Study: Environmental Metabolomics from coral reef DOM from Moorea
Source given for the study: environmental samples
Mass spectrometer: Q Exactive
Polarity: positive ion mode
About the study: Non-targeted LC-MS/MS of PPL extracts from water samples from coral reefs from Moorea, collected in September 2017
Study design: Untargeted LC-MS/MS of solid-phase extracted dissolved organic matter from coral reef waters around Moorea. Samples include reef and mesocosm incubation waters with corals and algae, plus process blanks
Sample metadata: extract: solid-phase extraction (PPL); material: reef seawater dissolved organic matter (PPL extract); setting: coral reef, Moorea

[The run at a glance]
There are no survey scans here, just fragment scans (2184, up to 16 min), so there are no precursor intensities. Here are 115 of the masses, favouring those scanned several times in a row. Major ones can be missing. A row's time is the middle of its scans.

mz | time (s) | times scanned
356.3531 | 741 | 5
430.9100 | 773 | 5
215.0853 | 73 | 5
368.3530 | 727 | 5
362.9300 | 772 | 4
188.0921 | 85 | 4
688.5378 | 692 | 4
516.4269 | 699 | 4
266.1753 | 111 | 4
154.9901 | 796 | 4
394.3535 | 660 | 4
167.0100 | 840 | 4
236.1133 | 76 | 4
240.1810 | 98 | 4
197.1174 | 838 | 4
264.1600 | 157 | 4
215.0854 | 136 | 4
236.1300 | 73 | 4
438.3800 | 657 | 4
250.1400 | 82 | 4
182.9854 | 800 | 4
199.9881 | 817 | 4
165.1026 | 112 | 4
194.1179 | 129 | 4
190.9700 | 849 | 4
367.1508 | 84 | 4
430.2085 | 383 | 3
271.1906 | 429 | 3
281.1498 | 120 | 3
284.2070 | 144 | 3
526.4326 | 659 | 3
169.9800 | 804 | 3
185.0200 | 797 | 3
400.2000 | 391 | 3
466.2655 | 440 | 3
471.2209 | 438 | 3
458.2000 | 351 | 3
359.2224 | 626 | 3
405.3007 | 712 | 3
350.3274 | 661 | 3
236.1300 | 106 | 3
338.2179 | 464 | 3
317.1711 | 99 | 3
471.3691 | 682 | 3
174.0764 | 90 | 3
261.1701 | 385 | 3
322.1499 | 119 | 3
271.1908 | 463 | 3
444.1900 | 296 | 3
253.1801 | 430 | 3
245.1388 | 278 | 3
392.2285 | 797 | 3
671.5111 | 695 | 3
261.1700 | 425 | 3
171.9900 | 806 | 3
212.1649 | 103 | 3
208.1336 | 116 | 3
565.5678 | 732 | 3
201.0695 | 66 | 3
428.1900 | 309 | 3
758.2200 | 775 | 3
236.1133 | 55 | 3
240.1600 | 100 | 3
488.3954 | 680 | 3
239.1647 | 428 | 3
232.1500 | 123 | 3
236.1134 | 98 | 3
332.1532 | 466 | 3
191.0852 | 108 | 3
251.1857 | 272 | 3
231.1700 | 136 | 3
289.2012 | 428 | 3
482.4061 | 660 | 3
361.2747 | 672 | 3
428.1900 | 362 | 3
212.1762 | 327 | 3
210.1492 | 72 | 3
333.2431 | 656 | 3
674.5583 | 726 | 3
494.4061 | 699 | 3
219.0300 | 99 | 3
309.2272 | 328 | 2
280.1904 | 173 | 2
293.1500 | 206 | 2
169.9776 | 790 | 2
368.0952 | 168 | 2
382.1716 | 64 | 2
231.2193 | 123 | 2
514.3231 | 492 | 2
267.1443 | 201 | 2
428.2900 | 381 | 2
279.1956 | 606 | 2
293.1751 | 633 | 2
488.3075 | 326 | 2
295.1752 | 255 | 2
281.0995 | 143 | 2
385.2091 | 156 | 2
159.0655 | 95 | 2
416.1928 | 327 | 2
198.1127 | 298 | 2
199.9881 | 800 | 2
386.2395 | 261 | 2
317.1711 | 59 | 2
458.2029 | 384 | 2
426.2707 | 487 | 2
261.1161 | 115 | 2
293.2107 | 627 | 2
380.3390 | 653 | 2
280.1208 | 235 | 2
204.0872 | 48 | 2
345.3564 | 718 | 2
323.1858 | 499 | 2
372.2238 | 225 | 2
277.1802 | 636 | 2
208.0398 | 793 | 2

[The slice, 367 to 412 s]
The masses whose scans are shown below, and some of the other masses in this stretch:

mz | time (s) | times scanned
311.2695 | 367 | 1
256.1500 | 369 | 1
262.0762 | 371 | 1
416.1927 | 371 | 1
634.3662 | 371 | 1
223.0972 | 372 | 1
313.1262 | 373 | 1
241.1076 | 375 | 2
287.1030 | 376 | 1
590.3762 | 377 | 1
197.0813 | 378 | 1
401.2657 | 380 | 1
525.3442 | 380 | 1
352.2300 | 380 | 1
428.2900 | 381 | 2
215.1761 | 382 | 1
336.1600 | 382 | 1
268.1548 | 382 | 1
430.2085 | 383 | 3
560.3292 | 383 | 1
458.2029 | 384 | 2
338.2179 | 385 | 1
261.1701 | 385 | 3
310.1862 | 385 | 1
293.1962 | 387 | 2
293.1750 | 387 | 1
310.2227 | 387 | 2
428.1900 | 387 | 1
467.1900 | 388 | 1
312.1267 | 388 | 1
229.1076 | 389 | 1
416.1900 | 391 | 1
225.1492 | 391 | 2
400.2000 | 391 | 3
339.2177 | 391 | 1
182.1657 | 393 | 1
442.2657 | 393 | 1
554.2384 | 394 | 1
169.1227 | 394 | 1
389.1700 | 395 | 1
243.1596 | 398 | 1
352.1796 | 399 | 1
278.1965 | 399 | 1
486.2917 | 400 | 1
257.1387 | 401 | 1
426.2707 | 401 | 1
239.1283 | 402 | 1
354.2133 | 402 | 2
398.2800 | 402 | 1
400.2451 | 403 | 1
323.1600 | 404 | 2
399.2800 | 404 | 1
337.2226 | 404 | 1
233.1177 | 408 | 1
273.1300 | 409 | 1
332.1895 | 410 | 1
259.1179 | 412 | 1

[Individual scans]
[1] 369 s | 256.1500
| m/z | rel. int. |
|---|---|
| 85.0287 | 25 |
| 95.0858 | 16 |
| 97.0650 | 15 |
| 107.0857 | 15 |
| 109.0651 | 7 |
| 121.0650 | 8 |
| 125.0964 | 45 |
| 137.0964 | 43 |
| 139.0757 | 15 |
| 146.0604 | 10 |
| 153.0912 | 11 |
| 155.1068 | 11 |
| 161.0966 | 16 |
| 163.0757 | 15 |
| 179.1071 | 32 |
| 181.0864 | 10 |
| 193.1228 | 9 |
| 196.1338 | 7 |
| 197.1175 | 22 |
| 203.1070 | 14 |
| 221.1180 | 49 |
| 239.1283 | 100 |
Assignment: Small ions: 137.0964 C9H13O+, 125.0964 C8H13O+, 121.0650 C8H9O+, 109.0651 C7H9O+, 107.0857 C8H11+, 97.0650 C6H9O+, 95.0858 C7H11+.

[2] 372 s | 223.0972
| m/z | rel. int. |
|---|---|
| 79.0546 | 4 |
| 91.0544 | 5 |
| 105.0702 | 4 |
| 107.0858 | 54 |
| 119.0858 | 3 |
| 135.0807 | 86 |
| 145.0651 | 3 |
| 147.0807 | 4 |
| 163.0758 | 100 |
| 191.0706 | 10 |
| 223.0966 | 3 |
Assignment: Composition C12H15O4+; not identified further. Estimated probability 1.00.
Annotated peaks:
m/z 91.0544 C7H7+
m/z 105.0702 C8H9+
m/z 107.0858 C8H11+
m/z 135.0807 C9H11O+
m/z 147.0807 C10H11O+
m/z 163.0758 C10H11O2+
m/z 191.0706 C11H11O3+
m/z 223.0966 precursor

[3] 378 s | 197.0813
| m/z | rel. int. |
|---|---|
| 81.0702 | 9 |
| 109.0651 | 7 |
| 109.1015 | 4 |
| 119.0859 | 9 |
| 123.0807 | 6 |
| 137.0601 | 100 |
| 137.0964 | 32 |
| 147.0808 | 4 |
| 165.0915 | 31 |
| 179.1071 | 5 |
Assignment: Ion C10H13O4+, likely [M+H]+ of C10H12O4; structure open. Estimated probability 0.86.
Annotated peaks:
m/z 81.0702 C6H9+
m/z 109.0651 C7H9O+
m/z 119.0859 C9H11+
m/z 123.0807 C8H11O+
m/z 137.0601 C8H9O2+

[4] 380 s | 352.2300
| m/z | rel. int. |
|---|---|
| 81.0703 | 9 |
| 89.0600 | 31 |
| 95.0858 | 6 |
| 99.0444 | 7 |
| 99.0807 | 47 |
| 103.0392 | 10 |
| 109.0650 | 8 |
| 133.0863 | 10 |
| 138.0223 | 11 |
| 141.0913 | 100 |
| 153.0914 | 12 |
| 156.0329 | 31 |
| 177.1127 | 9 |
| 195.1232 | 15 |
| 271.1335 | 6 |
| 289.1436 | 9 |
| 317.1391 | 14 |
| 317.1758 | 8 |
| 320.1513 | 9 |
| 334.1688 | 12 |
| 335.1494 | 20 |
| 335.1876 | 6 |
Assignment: Small ions: 141.0913 C8H13O2+, 133.0863 C6H13O3+, 109.0650 C7H9O+, 103.0392 C4H7O3+, 99.0807 C6H11O+, 99.0444 C5H7O2+, 95.0858 C7H11+, 89.0600 C4H9O2+, 81.0703 C6H9+. Commonly read as 89.0600 (polyethylene glycol unit), though other structures fit.

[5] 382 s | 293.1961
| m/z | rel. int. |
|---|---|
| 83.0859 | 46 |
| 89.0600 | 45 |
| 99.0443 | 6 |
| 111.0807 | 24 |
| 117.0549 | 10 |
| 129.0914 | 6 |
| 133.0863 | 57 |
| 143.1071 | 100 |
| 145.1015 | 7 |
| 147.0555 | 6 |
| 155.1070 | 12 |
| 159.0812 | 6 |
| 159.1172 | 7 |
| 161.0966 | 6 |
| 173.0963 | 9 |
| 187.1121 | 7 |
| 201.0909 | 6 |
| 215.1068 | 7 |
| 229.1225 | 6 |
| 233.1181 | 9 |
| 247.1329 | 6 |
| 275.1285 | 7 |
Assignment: Ion C14H29O6+, likely [M+H]+ of C14H28O6; structure open. Estimated probability 0.98.
Chance of each structure for C14H28O6 [M+H]+:
0.10 COC(=O)CCCCCCOCCOCCOCCO (in silico)
0.90 something else
Annotated peaks:
m/z 83.0859 C6H11+
m/z 89.0600 C4H9O2+
m/z 99.0443 C5H7O2+
m/z 111.0807 C7H11O+
m/z 117.0549 C5H9O3+
m/z 129.0914 C7H13O2+
m/z 133.0863 C6H13O3+
m/z 143.1071 C8H15O2+
m/z 145.1015 C11H13+
m/z 155.1070 C9H15O2+
m/z 159.0812 C11H11O+
m/z 159.1172 C12H15+
m/z 161.0966 C11H13O+

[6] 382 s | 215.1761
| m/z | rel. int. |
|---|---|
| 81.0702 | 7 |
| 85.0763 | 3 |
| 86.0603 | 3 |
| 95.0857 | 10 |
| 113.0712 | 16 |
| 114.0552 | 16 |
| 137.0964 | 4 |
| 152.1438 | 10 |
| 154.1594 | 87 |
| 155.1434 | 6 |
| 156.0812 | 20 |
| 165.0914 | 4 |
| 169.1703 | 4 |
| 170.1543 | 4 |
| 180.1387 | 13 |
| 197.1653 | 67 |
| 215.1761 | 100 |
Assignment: Ion C11H23N2O2+, likely [M+H]+ of C11H22N2O2; structure open. Estimated probability 0.84.
Annotated peaks:
m/z 81.0702 C6H9+
m/z 95.0857 C7H11+
m/z 113.0712 C5H9N2O+
m/z 114.0552 C5H8NO2+
m/z 137.0964 C9H13O+
m/z 152.1438 C10H18N+
m/z 154.1594 C10H20N+
m/z 155.1434 C10H19O+
m/z 169.1703 C10H21N2+
m/z 170.1543 C10H20NO+
m/z 180.1387 C11H18NO+
m/z 197.1653 C11H21N2O+
m/z 215.1761 precursor

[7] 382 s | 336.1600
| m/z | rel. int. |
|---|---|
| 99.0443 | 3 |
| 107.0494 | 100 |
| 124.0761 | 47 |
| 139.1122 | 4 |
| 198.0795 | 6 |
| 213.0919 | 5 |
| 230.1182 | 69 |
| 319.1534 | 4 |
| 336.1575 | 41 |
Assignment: Composition C21H22NO3+; not identified further. Estimated probability 1.00.
Annotated peaks:
m/z 107.0494 C7H7O+
m/z 124.0761 C7H10NO+
m/z 213.0919 C14H13O2+
m/z 230.1182 C14H16NO2+
m/z 336.1575 precursor

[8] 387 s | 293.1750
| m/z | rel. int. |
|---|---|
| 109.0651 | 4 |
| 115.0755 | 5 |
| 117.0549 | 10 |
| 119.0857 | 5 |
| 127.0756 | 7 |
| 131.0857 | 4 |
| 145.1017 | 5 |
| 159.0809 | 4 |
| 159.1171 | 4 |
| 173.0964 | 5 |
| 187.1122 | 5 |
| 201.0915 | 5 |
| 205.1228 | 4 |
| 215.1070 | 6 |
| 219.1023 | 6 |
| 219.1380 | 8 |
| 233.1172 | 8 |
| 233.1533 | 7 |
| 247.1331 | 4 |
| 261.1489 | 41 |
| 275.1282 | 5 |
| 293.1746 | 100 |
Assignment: Composition C17H25O4+; not identified further. Estimated probability 0.94.
Annotated peaks:
m/z 109.0651 C7H9O+
m/z 115.0755 C6H11O2+
m/z 117.0549 C5H9O3+
m/z 119.0857 C9H11+
m/z 127.0756 C7H11O2+
m/z 131.0857 C10H11+
m/z 145.1017 C11H13+
m/z 159.0809 C11H11O+
m/z 159.1171 C12H15+
m/z 173.0964 C12H13O+
m/z 187.1122 C13H15O+
m/z 205.1228 C13H17O2+
m/z 215.1070 C14H15O2+
m/z 219.1023 C13H15O3+
m/z 219.1380 C14H19O2+
m/z 233.1172 C14H17O3+
m/z 233.1533 C15H21O2+
m/z 247.1331 C15H19O3+
m/z 261.1489 C16H21O3+
m/z 293.1746 precursor

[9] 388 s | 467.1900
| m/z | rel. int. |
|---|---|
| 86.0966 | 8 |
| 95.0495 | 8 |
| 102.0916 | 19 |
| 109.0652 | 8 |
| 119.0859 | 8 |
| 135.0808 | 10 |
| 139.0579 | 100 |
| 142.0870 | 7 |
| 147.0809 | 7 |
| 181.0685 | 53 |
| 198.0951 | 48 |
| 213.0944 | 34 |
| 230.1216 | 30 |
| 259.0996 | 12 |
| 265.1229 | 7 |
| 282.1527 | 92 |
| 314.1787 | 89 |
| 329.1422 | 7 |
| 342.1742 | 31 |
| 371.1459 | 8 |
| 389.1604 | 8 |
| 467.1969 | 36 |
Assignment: Small ions: 142.0870 C7H12NO2+, 135.0808 C9H11O+, 119.0859 C9H11+, 109.0652 C7H9O+, 102.0916 C5H12NO+, 95.0495 C6H7O+, 86.0966 C5H12N+.

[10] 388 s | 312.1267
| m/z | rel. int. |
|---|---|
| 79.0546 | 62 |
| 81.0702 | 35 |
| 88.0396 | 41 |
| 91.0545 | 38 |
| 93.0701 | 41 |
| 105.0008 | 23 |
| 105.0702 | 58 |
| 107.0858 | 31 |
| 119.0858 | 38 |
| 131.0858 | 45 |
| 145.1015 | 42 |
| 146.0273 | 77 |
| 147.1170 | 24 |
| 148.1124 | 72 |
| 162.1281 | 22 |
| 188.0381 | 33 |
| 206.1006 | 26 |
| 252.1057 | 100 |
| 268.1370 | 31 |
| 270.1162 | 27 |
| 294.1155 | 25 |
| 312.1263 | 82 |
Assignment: Composition C15H22NO4S+; not identified further. Estimated probability 0.96.
Annotated peaks:
m/z 79.0546 C6H7+
m/z 81.0702 C6H9+
m/z 88.0396 C3H6NO2+
m/z 91.0545 C7H7+
m/z 93.0701 C7H9+
m/z 105.0008 C3H5O2S+
m/z 105.0702 C8H9+
m/z 107.0858 C8H11+
m/z 119.0858 C9H11+
m/z 131.0858 C10H11+
m/z 145.1015 C11H13+
m/z 146.0273 C5H8NO2S+
m/z 147.1170 C11H15+
m/z 148.1124 C10H14N+
m/z 162.1281 C11H16N+
m/z 188.0381 C7H10NO3S+
m/z 206.1006 C12H16NS+
m/z 252.1057 C13H18NO2S+
m/z 268.1370 C14H22NO2S+
m/z 270.1162 C13H20NO3S+
m/z 294.1155 C15H20NO3S+
m/z 312.1263 precursor

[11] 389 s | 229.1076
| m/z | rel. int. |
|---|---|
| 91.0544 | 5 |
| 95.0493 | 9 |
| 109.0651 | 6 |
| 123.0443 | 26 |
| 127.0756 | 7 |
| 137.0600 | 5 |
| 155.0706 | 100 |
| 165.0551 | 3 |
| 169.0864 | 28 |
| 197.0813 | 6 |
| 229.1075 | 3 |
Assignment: Ion C11H17O5+, likely [M+H]+ of C11H16O5; structure open. Estimated probability 0.94.
Annotated peaks:
m/z 91.0544 C7H7+
m/z 95.0493 C6H7O+
m/z 109.0651 C7H9O+
m/z 123.0443 C7H7O2+
m/z 127.0756 C7H11O2+
m/z 137.0600 C8H9O2+
m/z 155.0706 C8H11O3+
m/z 169.0864 C9H13O3+
m/z 197.0813 C10H13O4+
m/z 229.1075 precursor

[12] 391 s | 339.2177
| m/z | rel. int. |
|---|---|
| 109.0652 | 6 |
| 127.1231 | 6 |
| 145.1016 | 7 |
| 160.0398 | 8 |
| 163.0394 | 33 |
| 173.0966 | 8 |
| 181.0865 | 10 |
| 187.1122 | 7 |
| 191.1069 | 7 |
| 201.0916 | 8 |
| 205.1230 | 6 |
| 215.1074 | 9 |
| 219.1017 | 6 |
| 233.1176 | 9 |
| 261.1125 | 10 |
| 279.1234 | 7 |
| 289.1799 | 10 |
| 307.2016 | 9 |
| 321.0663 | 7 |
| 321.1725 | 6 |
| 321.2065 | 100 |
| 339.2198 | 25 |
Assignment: Ion formula probably C19H31O5+. Estimated probability 0.86.
Chance of each structure for C19H30O5 [M+H]+:
0.13 Cytosporin D, CCCCCC=CC1=C(CO)C2OC(C)(C)C(O)CC23OC3C1O
0.87 something else
Annotated peaks:
m/z 109.0652 C7H9O+
m/z 145.1016 C11H13+
m/z 163.0394 C9H7O3+
m/z 173.0966 C12H13O+
m/z 181.0865 C10H13O3+
m/z 191.1069 C12H15O2+
m/z 205.1230 C13H17O2+
m/z 289.1799 C18H25O3+
m/z 321.2065 C19H29O4+
m/z 339.2198 precursor

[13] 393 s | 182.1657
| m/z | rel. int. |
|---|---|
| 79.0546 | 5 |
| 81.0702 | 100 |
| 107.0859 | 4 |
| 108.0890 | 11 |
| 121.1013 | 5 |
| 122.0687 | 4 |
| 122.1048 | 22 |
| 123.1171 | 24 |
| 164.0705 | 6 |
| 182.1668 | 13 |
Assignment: Ion C10H20N3+, likely [M+H]+ of C10H19N3; structure open. Estimated probability 0.81.
Annotated peaks:
m/z 79.0546 C6H7+
m/z 81.0702 C6H9+
m/z 121.1013 C9H13+
m/z 123.1171 C9H15+
m/z 182.1668 precursor

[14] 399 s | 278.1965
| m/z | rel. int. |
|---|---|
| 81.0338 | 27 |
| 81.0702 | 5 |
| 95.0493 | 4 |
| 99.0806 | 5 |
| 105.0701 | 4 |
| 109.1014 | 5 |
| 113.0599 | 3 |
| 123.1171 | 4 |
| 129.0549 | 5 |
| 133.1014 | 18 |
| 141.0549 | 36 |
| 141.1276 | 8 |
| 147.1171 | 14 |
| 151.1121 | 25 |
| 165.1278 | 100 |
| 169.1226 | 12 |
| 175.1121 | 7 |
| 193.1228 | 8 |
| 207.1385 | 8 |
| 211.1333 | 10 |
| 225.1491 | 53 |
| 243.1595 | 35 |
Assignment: Ion C13H28NO5+, likely [M+NH4]+ of C13H24O5; structure open. Estimated probability 0.99.
Annotated peaks:
m/z 81.0338 C5H5O+
m/z 81.0702 C6H9+
m/z 99.0806 C6H11O+
m/z 105.0701 C8H9+
m/z 109.1014 C8H13+
m/z 123.1171 C9H15+
m/z 129.0549 C6H9O3+
m/z 133.1014 C10H13+
m/z 141.0549 C7H9O3+
m/z 141.1276 C9H17O+
m/z 147.1171 C11H15+
m/z 151.1121 C10H15O+
m/z 165.1278 C11H17O+
m/z 169.1226 C10H17O2+
m/z 175.1121 C12H15O+
m/z 193.1228 C12H17O2+
m/z 207.1385 C13H19O2+
m/z 211.1333 C12H19O3+
m/z 225.1491 C13H21O3+
m/z 243.1595 C13H23O4+

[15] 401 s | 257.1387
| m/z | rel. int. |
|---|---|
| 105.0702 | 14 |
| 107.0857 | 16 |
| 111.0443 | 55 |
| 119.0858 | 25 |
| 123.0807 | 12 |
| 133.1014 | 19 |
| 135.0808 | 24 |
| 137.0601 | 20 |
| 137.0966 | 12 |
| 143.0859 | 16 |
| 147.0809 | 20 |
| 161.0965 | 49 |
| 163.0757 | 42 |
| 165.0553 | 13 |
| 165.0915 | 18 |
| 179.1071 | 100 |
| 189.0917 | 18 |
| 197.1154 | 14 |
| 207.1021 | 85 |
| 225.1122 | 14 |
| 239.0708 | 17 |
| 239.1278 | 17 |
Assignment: Composition C13H21O5+; not identified further. Estimated probability 1.00.
Annotated peaks:
m/z 105.0702 C8H9+
m/z 107.0857 C8H11+
m/z 111.0443 C6H7O2+
m/z 119.0858 C9H11+
m/z 123.0807 C8H11O+
m/z 133.1014 C10H13+
m/z 135.0808 C9H11O+
m/z 137.0601 C8H9O2+
m/z 137.0966 C9H13O+
m/z 143.0859 C11H11+
m/z 147.0809 C10H11O+
m/z 161.0965 C11H13O+
m/z 163.0757 C10H11O2+
m/z 165.0915 C10H13O2+
m/z 179.1071 C11H15O2+
m/z 189.0917 C12H13O2+
m/z 207.1021 C12H15O3+
m/z 225.1122 C12H17O4+
m/z 239.1278 C13H19O4+

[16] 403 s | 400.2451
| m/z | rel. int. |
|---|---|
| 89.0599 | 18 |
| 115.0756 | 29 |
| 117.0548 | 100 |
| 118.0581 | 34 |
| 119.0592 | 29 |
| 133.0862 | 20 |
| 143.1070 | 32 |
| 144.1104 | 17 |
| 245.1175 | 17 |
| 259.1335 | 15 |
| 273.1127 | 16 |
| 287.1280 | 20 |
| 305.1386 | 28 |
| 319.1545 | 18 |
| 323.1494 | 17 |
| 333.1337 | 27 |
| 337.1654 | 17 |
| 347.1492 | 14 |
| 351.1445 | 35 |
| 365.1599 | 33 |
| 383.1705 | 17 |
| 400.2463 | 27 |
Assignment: Small ions: 143.1070 C8H15O2+, 133.0862 C6H13O3+, 117.0548 C5H9O3+, 115.0756 C6H11O2+, 89.0599 C4H9O2+. Commonly read as 133.0862 (polyethylene glycol unit), 89.0599 (polyethylene glycol unit), though other structures fit.

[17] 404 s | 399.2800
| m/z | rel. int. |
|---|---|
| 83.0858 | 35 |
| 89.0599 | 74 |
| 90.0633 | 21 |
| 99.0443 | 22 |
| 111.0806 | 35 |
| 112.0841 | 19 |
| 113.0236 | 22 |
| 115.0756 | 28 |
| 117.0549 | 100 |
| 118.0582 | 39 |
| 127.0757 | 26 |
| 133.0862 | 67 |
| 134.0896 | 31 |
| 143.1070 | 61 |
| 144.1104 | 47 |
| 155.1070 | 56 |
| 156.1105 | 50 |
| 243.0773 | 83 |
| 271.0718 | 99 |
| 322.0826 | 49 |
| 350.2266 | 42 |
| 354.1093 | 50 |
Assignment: Ion formula probably C18H40NO8+. What was isolated is the M+1 isotope of that ion.

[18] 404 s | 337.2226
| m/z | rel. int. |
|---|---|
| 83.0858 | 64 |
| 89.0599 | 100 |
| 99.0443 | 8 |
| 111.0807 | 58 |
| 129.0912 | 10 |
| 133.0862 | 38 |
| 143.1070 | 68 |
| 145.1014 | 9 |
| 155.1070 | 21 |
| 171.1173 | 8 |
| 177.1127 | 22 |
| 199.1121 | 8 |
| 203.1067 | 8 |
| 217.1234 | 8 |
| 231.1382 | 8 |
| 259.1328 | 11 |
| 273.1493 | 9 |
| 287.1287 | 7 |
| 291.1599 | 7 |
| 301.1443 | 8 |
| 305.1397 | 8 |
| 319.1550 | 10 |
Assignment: Ion C16H33O7+, likely [M+H]+ of C16H32O7; structure open. Estimated probability 0.98.
Annotated peaks:
m/z 83.0858 C6H11+
m/z 89.0599 C4H9O2+
m/z 99.0443 C5H7O2+
m/z 111.0807 C7H11O+
m/z 129.0912 C7H13O2+
m/z 133.0862 C6H13O3+
m/z 143.1070 C8H15O2+
m/z 145.1014 C11H13+
m/z 155.1070 C9H15O2+
m/z 171.1173 C13H15+
m/z 177.1127 C8H17O4+

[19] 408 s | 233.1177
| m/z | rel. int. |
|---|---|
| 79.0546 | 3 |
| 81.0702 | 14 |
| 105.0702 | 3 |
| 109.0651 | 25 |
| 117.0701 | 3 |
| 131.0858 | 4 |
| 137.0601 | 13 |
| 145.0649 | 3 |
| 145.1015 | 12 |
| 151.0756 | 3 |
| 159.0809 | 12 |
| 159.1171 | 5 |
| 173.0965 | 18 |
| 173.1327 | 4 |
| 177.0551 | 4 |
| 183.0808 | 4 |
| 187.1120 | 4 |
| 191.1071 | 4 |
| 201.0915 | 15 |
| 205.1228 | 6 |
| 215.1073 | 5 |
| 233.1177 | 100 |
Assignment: Composition C14H17O3+; not identified further. Estimated probability 1.00.
Annotated peaks:
m/z 79.0546 C6H7+
m/z 81.0702 C6H9+
m/z 105.0702 C8H9+
m/z 109.0651 C7H9O+
m/z 117.0701 C9H9+
m/z 131.0858 C10H11+
m/z 137.0601 C8H9O2+
m/z 145.0649 C10H9O+
m/z 145.1015 C11H13+
m/z 151.0756 C9H11O2+
m/z 159.0809 C11H11O+
m/z 159.1171 C12H15+
m/z 173.0965 C12H13O+
m/z 177.0551 C10H9O3+
m/z 183.0808 C13H11O+
m/z 187.1120 C13H15O+
m/z 191.1071 C12H15O2+
m/z 201.0915 C13H13O2+
m/z 205.1228 C13H17O2+
m/z 215.1073 C14H15O2+
m/z 233.1177 precursor

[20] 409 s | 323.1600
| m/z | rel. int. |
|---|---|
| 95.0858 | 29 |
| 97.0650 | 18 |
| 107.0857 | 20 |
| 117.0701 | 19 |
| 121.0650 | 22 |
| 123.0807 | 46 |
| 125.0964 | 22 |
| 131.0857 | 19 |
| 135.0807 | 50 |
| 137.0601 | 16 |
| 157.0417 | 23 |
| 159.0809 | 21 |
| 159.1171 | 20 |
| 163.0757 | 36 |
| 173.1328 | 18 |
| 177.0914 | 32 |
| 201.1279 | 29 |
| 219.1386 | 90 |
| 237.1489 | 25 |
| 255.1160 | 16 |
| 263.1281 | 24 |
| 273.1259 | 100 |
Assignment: Small ions: 159.1171 C12H15+, 135.0807 C9H11O+, 131.0857 C10H11+, 125.0964 C8H13O+, 123.0807 C8H11O+, 121.0650 C8H9O+, 117.0701 C9H9+, 107.0857 C8H11+, 97.0650 C6H9O+, 95.0858 C7H11+.

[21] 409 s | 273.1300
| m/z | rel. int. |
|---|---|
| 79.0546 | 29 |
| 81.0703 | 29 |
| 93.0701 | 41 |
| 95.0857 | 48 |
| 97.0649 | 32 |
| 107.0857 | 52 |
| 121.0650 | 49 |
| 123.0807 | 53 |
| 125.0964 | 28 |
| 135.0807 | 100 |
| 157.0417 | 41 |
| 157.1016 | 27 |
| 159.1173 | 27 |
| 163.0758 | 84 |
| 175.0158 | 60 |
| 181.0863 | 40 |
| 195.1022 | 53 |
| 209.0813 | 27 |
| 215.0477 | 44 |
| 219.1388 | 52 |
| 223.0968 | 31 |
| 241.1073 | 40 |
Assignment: Small ions: 159.1173 C12H15+, 157.1016 C12H13+, 135.0807 C9H11O+, 123.0807 C8H11O+, 121.0650 C8H9O+, 107.0857 C8H11+, 97.0649 C6H9O+, 95.0857 C7H11+, 93.0701 C7H9+, 81.0703 C6H9+, 79.0546 C6H7+.

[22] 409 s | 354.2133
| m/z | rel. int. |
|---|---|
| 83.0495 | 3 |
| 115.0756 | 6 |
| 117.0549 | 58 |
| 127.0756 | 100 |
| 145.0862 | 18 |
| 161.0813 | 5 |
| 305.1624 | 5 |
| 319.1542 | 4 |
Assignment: Ion C15H32NO8+, likely [M+NH4]+ of C15H28O8; structure open. Estimated probability 0.95.
Annotated peaks:
m/z 115.0756 C6H11O2+
m/z 117.0549 C5H9O3+
m/z 127.0756 C7H11O2+
m/z 145.0862 C7H13O3+
m/z 161.0813 C7H13O4+

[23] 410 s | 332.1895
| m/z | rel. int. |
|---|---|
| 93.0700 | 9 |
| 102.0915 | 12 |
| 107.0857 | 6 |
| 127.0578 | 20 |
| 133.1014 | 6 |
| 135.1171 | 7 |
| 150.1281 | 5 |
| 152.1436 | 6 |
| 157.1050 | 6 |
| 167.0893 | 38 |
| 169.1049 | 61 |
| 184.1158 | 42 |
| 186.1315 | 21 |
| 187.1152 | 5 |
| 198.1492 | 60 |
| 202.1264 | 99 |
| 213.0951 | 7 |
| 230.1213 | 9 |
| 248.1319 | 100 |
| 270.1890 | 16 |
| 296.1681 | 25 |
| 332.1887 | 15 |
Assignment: Ion C16H30NO4S+, likely [M+H]+ of C16H29NO4S; structure open. Estimated probability 0.90.
Annotated peaks:
m/z 93.0700 C7H9+
m/z 102.0915 C5H12NO+
m/z 107.0857 C8H11+
m/z 127.0578 C7H11S+
m/z 133.1014 C10H13+
m/z 135.1171 C10H15+
m/z 150.1281 C10H16N+
m/z 152.1436 C10H18N+
m/z 157.1050 C9H17S+
m/z 167.0893 C10H15S+
m/z 169.1049 C10H17S+
m/z 184.1158 C10H18NS+
m/z 186.1315 C10H20NS+
m/z 187.1152 C10H19OS+
m/z 198.1492 C11H20NO2+
m/z 202.1264 C10H20NOS+
m/z 213.0951 C11H17O2S+
m/z 230.1213 C11H20NO2S+
m/z 248.1319 C11H22NO3S+
m/z 270.1890 C15H28NOS+
m/z 296.1681 C16H26NO2S+
m/z 332.1887 precursor

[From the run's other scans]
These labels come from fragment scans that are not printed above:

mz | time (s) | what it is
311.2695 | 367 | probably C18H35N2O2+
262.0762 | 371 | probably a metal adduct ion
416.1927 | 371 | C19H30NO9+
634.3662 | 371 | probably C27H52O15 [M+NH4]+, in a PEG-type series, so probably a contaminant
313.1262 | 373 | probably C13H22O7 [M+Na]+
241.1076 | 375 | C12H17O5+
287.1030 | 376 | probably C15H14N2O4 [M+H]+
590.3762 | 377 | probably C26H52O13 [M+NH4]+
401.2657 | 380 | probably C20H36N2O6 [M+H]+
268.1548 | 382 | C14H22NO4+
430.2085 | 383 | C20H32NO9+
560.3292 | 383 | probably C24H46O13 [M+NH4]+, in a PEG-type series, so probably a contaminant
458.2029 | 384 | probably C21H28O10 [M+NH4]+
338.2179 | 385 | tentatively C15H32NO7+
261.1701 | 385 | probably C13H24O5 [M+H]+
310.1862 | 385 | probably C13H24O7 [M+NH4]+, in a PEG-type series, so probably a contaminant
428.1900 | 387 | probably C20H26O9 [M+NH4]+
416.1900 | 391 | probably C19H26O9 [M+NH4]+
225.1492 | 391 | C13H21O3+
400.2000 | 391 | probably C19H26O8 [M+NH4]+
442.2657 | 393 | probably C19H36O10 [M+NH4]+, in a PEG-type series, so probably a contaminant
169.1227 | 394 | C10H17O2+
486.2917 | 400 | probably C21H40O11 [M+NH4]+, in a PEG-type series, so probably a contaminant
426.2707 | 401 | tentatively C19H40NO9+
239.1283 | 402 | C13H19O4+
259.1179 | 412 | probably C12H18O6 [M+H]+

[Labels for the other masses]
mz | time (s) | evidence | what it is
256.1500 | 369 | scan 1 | unassigned
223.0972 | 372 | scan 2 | C12H15O4+
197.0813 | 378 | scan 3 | probably C10H12O4 [M+H]+
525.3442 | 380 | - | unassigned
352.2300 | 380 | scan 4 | unassigned
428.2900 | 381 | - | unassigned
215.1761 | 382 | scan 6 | probably C11H22N2O2 [M+H]+
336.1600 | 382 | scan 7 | C21H22NO3+
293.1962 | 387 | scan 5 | probably C14H28O6 [M+H]+
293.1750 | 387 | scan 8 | C17H25O4+
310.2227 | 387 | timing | probably [M+NH4]+ of the molecule that gives 293.1962 (C14H28O6)
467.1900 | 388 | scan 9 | unassigned
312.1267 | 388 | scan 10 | C15H22NO4S+
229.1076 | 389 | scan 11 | probably C11H16O5 [M+H]+
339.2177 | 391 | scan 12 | tentatively C19H31O5+
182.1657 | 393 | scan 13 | probably C10H19N3 [M+H]+
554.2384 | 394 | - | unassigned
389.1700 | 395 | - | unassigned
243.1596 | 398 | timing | probably [M+H-H2O]+ of the molecule that gives 278.1965 (C13H24O5)
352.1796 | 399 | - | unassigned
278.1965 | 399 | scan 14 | probably C13H24O5 [M+NH4]+
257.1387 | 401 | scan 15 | C13H21O5+
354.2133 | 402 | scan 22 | probably C15H28O8 [M+NH4]+, in a PEG-type series, so probably a contaminant
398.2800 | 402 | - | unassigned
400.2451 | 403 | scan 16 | unassigned
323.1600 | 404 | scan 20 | unassigned
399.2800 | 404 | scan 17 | perhaps an isotope peak of C18H40NO8+
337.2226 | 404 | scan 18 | probably C16H32O7 [M+H]+
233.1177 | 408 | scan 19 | C14H17O3+
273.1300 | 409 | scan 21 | unassigned
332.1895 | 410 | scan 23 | probably C16H29NO4S [M+H]+

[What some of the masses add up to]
- At 387 s, 2 masses probably come from one molecule, C14H28O6: 293.1962 [M+H]+ and 310.2227 [M+NH4]+.
- At 399 s, 2 masses probably come from one molecule, C13H24O5: 278.1965 [M+NH4]+ and 243.1596 [M+H-H2O]+.